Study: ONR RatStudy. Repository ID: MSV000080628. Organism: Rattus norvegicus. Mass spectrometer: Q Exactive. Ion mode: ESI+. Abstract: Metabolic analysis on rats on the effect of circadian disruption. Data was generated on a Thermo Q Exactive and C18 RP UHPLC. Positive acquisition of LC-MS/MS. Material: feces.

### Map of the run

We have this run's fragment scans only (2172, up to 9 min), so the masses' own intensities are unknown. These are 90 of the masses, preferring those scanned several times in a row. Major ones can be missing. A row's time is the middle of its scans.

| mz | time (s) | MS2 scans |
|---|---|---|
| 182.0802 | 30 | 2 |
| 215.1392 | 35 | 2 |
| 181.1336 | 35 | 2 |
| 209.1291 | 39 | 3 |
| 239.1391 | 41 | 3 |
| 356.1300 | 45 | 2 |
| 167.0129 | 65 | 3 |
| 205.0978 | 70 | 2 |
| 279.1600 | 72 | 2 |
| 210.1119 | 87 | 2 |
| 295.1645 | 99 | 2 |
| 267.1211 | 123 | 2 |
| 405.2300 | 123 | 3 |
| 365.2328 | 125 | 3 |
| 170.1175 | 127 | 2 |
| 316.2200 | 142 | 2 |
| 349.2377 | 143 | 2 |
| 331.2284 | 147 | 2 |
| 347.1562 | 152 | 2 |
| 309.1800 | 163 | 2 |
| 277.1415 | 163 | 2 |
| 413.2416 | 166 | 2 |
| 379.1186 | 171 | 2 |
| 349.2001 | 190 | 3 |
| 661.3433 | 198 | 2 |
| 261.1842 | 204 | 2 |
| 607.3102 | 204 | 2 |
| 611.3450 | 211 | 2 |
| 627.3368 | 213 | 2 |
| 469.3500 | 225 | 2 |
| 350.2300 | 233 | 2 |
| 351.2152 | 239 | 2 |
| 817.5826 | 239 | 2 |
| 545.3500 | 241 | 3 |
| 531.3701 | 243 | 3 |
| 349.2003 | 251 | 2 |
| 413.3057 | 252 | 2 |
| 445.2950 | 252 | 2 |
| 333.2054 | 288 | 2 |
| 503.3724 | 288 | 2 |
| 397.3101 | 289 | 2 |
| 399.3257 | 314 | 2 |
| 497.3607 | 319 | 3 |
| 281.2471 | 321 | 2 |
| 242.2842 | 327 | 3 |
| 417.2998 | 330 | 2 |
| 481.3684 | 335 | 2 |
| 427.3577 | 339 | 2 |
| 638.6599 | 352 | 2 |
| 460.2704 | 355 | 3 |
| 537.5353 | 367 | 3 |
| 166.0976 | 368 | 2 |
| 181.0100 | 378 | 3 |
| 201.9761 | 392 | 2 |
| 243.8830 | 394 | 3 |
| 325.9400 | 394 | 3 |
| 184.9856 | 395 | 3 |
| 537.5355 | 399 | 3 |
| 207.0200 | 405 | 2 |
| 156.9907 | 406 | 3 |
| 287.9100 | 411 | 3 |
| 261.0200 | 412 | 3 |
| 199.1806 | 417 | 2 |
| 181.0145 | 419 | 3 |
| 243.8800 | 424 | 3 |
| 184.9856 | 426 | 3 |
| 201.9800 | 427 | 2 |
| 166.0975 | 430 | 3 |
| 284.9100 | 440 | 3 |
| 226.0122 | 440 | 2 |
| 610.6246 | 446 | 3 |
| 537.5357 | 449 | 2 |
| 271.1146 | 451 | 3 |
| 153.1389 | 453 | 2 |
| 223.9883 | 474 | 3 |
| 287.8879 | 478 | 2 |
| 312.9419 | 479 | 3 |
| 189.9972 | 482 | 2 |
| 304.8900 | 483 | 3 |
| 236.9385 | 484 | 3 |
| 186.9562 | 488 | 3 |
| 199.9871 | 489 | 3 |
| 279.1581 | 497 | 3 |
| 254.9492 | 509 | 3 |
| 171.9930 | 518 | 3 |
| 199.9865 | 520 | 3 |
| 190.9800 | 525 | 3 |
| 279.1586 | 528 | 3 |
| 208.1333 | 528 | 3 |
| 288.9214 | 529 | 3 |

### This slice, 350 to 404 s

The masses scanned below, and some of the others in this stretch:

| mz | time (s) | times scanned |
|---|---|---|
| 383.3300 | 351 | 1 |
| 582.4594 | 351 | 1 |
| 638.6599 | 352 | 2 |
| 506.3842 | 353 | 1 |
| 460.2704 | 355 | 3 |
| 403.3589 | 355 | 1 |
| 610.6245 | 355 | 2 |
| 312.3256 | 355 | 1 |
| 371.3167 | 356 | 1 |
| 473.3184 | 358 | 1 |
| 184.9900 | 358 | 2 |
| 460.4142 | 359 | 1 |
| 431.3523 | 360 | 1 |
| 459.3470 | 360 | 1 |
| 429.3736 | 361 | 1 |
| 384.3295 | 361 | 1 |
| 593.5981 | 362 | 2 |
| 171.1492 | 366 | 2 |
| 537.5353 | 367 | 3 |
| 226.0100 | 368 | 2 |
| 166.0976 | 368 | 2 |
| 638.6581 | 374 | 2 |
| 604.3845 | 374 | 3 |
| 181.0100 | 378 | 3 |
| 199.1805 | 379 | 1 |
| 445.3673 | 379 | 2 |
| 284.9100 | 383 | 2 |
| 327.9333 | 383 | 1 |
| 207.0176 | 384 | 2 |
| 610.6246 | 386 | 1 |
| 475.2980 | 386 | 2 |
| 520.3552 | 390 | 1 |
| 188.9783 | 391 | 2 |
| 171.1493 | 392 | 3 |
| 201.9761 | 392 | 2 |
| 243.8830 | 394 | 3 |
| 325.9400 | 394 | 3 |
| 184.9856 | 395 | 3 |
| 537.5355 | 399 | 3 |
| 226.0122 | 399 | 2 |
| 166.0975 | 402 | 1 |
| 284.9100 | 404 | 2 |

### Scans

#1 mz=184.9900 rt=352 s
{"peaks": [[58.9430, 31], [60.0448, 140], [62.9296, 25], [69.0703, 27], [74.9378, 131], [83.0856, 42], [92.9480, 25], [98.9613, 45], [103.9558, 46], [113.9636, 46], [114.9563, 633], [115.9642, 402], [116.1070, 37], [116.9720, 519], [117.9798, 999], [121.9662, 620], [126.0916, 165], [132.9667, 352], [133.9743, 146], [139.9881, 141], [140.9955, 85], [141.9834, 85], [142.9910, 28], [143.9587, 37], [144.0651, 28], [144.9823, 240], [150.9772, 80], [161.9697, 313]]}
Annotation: Likely inorganic or metal-containing ion.

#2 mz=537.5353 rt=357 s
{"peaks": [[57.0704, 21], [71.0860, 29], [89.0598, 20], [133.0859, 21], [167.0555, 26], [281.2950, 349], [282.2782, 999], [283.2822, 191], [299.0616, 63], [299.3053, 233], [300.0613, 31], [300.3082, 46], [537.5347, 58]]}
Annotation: [M+H]+ of C34H68N2O2; probably N-[2-(hexadecanoylamino)ethyl]hexadecanamide, CCCCCCCCCCCCCCCC(=O)NCCNC(=O)CCCCCCCCCCCCCCC or a near isomer. Likely class: Fatty Acyls.
Peak assignments: 281.2950 C18H37N2+ | 282.2782 C18H36NO+ | 299.3053 C18H39N2O+ | 537.5347 C34H69N2O2+ (precursor)

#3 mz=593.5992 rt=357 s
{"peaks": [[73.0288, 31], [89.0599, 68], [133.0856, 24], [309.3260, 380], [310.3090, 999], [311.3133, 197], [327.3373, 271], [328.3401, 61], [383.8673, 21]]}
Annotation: [M+H]+ of C38H76N2O2; probably CCCCCCCCCCCCCCCCCC(=O)NCCNC(=O)CCCCCCCCCCCCCCCCC or a near isomer.
Peak assignments: 309.3260 C20H41N2+ | 310.3090 C20H40NO+ | 327.3373 C20H43N2O+

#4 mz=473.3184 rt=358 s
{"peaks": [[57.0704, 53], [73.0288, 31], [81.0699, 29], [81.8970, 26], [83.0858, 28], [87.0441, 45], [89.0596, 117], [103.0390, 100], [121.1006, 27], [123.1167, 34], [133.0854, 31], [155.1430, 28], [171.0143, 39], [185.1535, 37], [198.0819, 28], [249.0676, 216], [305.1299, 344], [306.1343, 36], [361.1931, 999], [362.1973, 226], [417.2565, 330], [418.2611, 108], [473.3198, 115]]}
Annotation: Ion C29H46O3P+, likely [M+H]+ of C29H45O3P; structure open.
Peak assignments: 57.0704 C4H9+ | 249.0676 C13H14O3P+ | 305.1299 C17H22O3P+ loss of C12H24 | 361.1931 C21H30O3P+ loss of C8H16 | 417.2565 C25H38O3P+ loss of C4H8 | 473.3198 C29H46O3P+ (precursor)
Candidates for C29H45O3P [M+H]+, with the chance of each: CC(C)(C)c1ccc(OP(C)(=O)Oc2ccc(C(C)(C)C)cc2C(C)(C)C)c(C(C)(C)C)c1: 0.25 | bis(2,4-ditert-butylphenyl) methyl phosphite, COP(Oc1ccc(C(C)(C)C)cc1C(C)(C)C)Oc1ccc(C(C)(C)C)cc1C(C)(C)C: 0.14 | Cc1cc(C(C)(C)C)c(OP(O)Oc2ccc(C(C)(C)C)cc2C(C)(C)C)c(C(C)(C)C)c1: 0.11 | not listed: 0.50

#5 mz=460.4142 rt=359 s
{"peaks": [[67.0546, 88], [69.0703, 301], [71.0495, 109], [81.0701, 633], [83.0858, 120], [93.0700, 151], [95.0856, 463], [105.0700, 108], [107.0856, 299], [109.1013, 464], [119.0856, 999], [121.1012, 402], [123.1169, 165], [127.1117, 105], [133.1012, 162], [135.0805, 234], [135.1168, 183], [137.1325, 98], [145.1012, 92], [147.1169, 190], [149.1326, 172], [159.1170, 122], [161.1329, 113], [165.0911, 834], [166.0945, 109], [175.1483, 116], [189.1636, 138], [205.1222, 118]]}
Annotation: Ion C30H54NO2+, likely [M+NH4]+ of C30H50O2; structure open. Likely class: Prenol lipids.
Peak assignments: 67.0546 C5H7+ | 69.0703 C5H9+ | 71.0495 C4H7O+ | 81.0701 C6H9+ | 83.0858 C6H11+ | 93.0700 C7H9+ | 95.0856 C7H11+ | 105.0700 C8H9+ | 107.0856 C8H11+ | 109.1013 C8H13+ | 119.0856 C9H11+ | 123.1169 C9H15+ | 127.1117 C8H15O+ | 133.1012 C10H13+ | 135.0805 C9H11O+ | 135.1168 C10H15+ | 137.1325 C10H17+ | 145.1012 C11H13+ | 147.1169 C11H15+ | 149.1326 C11H17+ | 159.1170 C12H15+ | 161.1329 C12H17+ | 165.0911 C10H13O2+ | 175.1483 C13H19+ | 189.1636 C14H21+ | 205.1222 C13H17O2+
Candidates for C30H50O2 [M+NH4]+, with the chance of each: diepoxysqualene, CC(=CCCC=C(C)CCC=C(C)CCC1OC1(C)C)CCC=C(C)CCC1OC1(C)C: 0.20 | CC(=CCCC=C(C)CCC1OC1(C)C)CCC=C(C)CCC=C(C)CCC1OC1(C)C: 0.03 | not listed: 0.77

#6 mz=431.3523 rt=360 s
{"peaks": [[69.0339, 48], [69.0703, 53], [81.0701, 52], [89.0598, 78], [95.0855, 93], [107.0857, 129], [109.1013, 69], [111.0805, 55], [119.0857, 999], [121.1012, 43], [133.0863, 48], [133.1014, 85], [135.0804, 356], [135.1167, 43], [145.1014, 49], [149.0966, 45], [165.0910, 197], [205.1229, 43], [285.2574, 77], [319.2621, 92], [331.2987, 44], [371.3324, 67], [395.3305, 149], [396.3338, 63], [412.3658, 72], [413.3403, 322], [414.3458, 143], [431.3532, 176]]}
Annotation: The ion is C28H47O3+.
Peak assignments: 69.0339 C4H5O+ | 69.0703 C5H9+ | 81.0701 C6H9+ | 95.0855 C7H11+ | 107.0857 C8H11+ | 109.1013 C8H13+ | 111.0805 C7H11O+ | 119.0857 C9H11+ | 133.1014 C10H13+ | 135.0804 C9H11O+ | 135.1167 C10H15+ | 145.1014 C11H13+ | 149.0966 C10H13O+ | 165.0910 C10H13O2+ | 205.1229 C13H17O2+ | 285.2574 C21H33+ loss of C7H14O3 | 319.2621 C21H35O2+ loss of C7H12O | 331.2987 C23H39O+ loss of C5H8O2 | 371.3324 C26H43O+ loss of C2H4O2 | 395.3305 C28H43O+ loss of 2 H2O | 413.3403 C28H45O2+ loss of H2O | 431.3532 C28H47O3+ (precursor)

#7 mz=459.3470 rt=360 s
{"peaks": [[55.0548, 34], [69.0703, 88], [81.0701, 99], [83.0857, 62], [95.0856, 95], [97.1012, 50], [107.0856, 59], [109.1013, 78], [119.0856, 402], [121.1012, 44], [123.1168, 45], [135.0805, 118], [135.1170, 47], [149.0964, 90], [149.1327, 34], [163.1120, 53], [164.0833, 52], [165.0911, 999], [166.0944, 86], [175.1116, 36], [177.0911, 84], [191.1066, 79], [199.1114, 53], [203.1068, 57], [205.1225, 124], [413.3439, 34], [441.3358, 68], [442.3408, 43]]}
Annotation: The ion is C29H47O4+. Likely class: Prenol lipids.
Peak assignments: 69.0703 C5H9+ | 81.0701 C6H9+ | 83.0857 C6H11+ | 95.0856 C7H11+ | 97.1012 C7H13+ | 107.0856 C8H11+ | 109.1013 C8H13+ | 119.0856 C9H11+ | 123.1168 C9H15+ | 135.0805 C9H11O+ | 135.1170 C10H15+ | 149.0964 C10H13O+ | 163.1120 C11H15O+ | 165.0911 C10H13O2+ | 177.0911 C11H13O2+ | 191.1066 C12H15O2+ | 199.1114 C14H15O+ | 203.1068 C13H15O2+ | 205.1225 C13H17O2+ | 441.3358 C29H45O3+ loss of H2O

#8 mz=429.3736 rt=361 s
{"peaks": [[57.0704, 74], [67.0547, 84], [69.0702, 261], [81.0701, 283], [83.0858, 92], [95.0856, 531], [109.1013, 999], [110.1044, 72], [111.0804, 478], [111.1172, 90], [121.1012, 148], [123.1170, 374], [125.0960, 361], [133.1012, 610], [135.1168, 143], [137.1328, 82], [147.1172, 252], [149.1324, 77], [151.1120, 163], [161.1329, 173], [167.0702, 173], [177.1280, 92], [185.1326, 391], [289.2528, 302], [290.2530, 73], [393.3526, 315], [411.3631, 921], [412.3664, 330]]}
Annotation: The ion is C29H49O2+. Likely class: Steroids and steroid derivatives.
Peak assignments: 57.0704 C4H9+ | 67.0547 C5H7+ | 69.0702 C5H9+ | 81.0701 C6H9+ | 83.0858 C6H11+ | 95.0856 C7H11+ | 109.1013 C8H13+ | 111.0804 C7H11O+ | 111.1172 C8H15+ | 123.1170 C9H15+ | 125.0960 C8H13O+ | 133.1012 C10H13+ | 135.1168 C10H15+ | 137.1328 C10H17+ | 147.1172 C11H15+ | 149.1324 C11H17+ | 151.1120 C10H15O+ | 161.1329 C12H17+ | 177.1280 C12H17O+ | 185.1326 C14H17+ | 289.2528 C20H33O+ loss of C9H16O | 393.3526 C29H45+ loss of 2 H2O | 411.3631 C29H47O+ loss of H2O

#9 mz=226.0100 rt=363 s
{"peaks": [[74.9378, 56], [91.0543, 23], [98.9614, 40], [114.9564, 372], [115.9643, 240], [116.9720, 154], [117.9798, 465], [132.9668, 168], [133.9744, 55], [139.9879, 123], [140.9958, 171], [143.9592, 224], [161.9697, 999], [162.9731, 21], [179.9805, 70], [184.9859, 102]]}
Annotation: Likely inorganic or metal-containing ion.

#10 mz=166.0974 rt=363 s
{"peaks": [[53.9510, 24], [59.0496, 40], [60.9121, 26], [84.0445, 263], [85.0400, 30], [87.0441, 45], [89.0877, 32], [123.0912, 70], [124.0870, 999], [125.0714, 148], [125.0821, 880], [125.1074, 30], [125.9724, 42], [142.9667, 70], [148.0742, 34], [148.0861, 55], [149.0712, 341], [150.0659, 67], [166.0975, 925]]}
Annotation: The ion is C8H12N3O+.
Peak assignments: 59.0496 C3H7O+ loss of C5H5N3 | 84.0445 C4H6NO+ loss of C4H6N2 | 123.0912 C7H11N2+ loss of HNCO | 124.0870 C6H10N3+ loss of C2H2O | 125.0714 C6H9N2O+ loss of C2H3N | 148.0861 C8H10N3+ loss of H2O | 149.0712 C8H9N2O+ loss of NH3 | 150.0659 C7H8N3O+ loss of CH4 | 166.0975 C8H12N3O+ (precursor)

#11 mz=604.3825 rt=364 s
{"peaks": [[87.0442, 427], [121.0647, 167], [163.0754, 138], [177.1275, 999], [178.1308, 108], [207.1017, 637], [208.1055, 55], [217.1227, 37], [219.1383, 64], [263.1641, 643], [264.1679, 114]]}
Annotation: Likely Cc1cc(CCC(=O)OCCOCCOCCOC(=O)CCc2cc(C)c(O)c(C(C)(C)C)c2)cc(C(C)(C)C)c1O (C34H50O8, [M+NH4]+). Likely class: Benzene and substituted derivatives.
Peak assignments: 87.0442 C4H7O2+ | 121.0647 C8H9O+ | 163.0754 C10H11O2+ | 177.1275 C12H17O+ from *Cc1cc(C)c(O)c(C(C)(C)C)c1 | 207.1017 C12H15O3+ | 219.1383 C14H19O2+ from *C(=O)CCc1cc(C)c(O)c(C(C)(C)C)c1 | 263.1641 C16H23O3+ from *CCOC(=O)CCc1cc(C)c(O)c(C(C)(C)C)c1
Candidates for C34H50O8 [M+NH4]+, with the chance of each: Cc1cc(CCC(=O)OCCOCCOCCOC(=O)CCc2cc(C)c(O)c(C(C)(C)C)c2)cc(C(C)(C)C)c1O: 0.85 | not listed: 0.15

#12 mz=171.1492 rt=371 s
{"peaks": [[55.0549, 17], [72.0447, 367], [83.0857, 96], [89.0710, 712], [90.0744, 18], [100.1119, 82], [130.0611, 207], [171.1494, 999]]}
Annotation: Ion C9H19N2O+, likely [M+H]+ of C9H18N2O; structure open.
Peak assignments: 72.0447 C3H6NO+ loss of C6H13N | 83.0857 C6H11+ loss of C3H8N2O | 89.0710 C3H9N2O+ loss of C6H10 | 100.1119 C6H14N+ loss of C3H5NO | 171.1494 C9H19N2O+ (precursor)

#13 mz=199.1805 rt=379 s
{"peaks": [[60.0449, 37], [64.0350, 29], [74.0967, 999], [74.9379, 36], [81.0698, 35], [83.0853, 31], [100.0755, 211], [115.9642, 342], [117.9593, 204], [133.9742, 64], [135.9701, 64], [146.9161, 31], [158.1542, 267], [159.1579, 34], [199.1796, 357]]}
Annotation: Ion C11H23N2O+, likely [M+H]+ of C11H22N2O; structure open. Likely class: Organic carbonic acids and derivatives.
Peak assignments: 74.0967 C4H12N+ loss of C7H11NO | 100.0755 C5H10NO+ loss of C6H13N | 158.1542 C9H20NO+ loss of C2H3N | 199.1796 C11H23N2O+ (precursor)
Candidates for C11H22N2O [M+H]+, with the chance of each: 3-cyclohexyl-1,1-diethylurea, CCN(CC)C(=O)NC1CCCCC1: 0.19 | not listed: 0.81

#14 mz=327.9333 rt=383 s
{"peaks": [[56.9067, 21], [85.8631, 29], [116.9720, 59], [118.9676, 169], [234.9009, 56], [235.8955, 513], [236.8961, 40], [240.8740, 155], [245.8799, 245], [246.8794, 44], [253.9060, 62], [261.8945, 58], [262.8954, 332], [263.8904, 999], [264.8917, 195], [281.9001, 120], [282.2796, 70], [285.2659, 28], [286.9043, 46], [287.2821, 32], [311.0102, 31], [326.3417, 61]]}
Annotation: Likely inorganic or metal-containing ion.

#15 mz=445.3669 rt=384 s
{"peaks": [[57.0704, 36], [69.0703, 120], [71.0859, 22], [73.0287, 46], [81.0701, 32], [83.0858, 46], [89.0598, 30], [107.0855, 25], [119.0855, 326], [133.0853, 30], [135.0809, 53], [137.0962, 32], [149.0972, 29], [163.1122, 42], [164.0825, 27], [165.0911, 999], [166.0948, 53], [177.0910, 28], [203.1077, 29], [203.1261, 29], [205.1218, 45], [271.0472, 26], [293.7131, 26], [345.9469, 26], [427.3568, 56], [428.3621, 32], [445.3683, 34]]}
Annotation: Tentative composition C29H49O3+.
Peak assignments: 69.0703 C5H9+ | 73.0287 C3H5O2+ | 83.0858 C6H11+ | 119.0855 C9H11+ | 135.0809 C9H11O+ | 163.1122 C11H15O+ | 165.0911 C10H13O2+ | 205.1218 C13H17O2+ | 427.3568 C29H47O2+ loss of H2O | 445.3683 C29H49O3+ (precursor)

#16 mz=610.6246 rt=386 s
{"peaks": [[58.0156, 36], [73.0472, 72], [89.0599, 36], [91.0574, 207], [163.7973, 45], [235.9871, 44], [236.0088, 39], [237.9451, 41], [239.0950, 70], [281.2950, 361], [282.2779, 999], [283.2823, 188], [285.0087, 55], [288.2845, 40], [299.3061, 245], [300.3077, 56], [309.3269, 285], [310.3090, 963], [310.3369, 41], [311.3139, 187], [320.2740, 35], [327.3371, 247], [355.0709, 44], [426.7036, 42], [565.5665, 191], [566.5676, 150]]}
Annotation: The ion is C38H80N3O2+. Another ion of the same compound would help confirm this.
Peak assignments: 281.2950 C18H37N2+ | 282.2779 C18H36NO+ | 299.3061 C18H39N2O+ | 309.3269 C20H41N2+ | 310.3090 C20H40NO+ | 327.3371 C20H43N2O+ | 565.5665 C36H73N2O2+ loss of C2H7N

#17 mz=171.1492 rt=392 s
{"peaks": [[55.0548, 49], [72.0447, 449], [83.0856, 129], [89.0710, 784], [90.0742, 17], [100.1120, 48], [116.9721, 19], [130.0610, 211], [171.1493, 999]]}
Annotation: Ion C9H19N2O+, likely [M+H]+ of C9H18N2O; structure open.
Peak assignments: 55.0548 C4H7+ loss of C5H12N2O | 72.0447 C3H6NO+ loss of C6H13N | 83.0856 C6H11+ loss of C3H8N2O | 89.0710 C3H9N2O+ loss of C6H10 | 100.1120 C6H14N+ loss of C3H5NO | 171.1493 C9H19N2O+ (precursor)

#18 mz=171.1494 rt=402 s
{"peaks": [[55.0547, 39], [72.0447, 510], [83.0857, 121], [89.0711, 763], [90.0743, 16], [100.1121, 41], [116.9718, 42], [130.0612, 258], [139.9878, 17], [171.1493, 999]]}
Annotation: Ion C9H19N2O+, likely [M+H]+ of C9H18N2O; structure open.
Peak assignments: 55.0547 C4H7+ loss of C5H12N2O | 72.0447 C3H6NO+ loss of C6H13N | 83.0857 C6H11+ loss of C3H8N2O | 89.0711 C3H9N2O+ loss of C6H10 | 100.1121 C6H14N+ loss of C3H5NO | 171.1493 C9H19N2O+ (precursor)

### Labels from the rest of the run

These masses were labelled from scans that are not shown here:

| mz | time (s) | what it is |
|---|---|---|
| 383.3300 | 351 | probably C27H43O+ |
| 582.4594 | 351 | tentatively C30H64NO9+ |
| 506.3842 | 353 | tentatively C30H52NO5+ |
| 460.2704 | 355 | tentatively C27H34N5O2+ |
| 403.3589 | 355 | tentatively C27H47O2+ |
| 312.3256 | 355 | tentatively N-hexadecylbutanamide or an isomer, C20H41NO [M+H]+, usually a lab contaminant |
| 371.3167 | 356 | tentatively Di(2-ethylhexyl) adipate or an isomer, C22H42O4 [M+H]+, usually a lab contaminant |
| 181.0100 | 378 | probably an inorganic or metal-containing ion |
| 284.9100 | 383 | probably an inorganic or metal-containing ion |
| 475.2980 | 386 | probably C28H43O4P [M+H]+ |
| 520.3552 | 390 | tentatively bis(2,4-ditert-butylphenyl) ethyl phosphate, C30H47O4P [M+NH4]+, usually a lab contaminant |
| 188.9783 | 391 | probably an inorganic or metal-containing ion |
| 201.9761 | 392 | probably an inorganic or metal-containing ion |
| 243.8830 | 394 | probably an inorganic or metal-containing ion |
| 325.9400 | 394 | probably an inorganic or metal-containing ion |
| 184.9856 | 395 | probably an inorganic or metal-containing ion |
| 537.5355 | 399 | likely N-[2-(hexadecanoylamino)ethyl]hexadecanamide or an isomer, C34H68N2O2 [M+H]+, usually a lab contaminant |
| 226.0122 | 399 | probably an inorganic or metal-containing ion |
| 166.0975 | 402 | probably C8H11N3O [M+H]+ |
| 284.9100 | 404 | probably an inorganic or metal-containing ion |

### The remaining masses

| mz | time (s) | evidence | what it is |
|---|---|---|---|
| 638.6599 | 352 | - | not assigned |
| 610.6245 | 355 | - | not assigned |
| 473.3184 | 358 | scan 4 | probably C29H45O3P [M+H]+ |
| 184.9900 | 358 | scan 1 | probably an inorganic or metal-containing ion |
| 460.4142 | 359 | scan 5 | probably C30H50O2 [M+NH4]+ |
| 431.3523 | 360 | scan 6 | C28H47O3+ |
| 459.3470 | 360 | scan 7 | C29H47O4+ |
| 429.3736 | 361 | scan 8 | C29H49O2+ |
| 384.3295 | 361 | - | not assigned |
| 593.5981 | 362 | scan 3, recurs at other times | likely CCCCCCCCCCCCCCCCCC(=O)NCCNC(=O)CCCCCCCCCCCCCCCCC or an isomer, C38H76N2O2 [M+H]+, usually a lab contaminant (perhaps background, or a peak's tail) |
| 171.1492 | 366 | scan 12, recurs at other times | probably C9H18N2O [M+H]+ (perhaps background, or a peak's tail) |
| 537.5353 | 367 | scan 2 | likely N-[2-(hexadecanoylamino)ethyl]hexadecanamide or an isomer, C34H68N2O2 [M+H]+, usually a lab contaminant |
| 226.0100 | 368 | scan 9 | probably an inorganic or metal-containing ion |
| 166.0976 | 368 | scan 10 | C8H12N3O+ |
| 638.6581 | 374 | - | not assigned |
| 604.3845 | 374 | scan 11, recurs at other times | likely Cc1cc(CCC(=O)OCCOCCOCCOC(=O)CCc2cc(C)c(O)c(C(C)(C)C)c2)cc(C(C)(C)C)c1O, C34H50O8 [M+NH4]+, usually a lab contaminant (perhaps background, or a peak's tail) |
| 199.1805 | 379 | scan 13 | probably C11H22N2O [M+H]+ |
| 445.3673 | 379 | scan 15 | tentatively C29H49O3+ |
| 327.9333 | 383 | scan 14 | probably an inorganic or metal-containing ion |
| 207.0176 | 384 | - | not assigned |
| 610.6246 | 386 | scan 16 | probably C38H80N3O2+ |
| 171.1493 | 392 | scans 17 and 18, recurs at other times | probably C9H18N2O [M+H]+ (perhaps background, or a peak's tail) |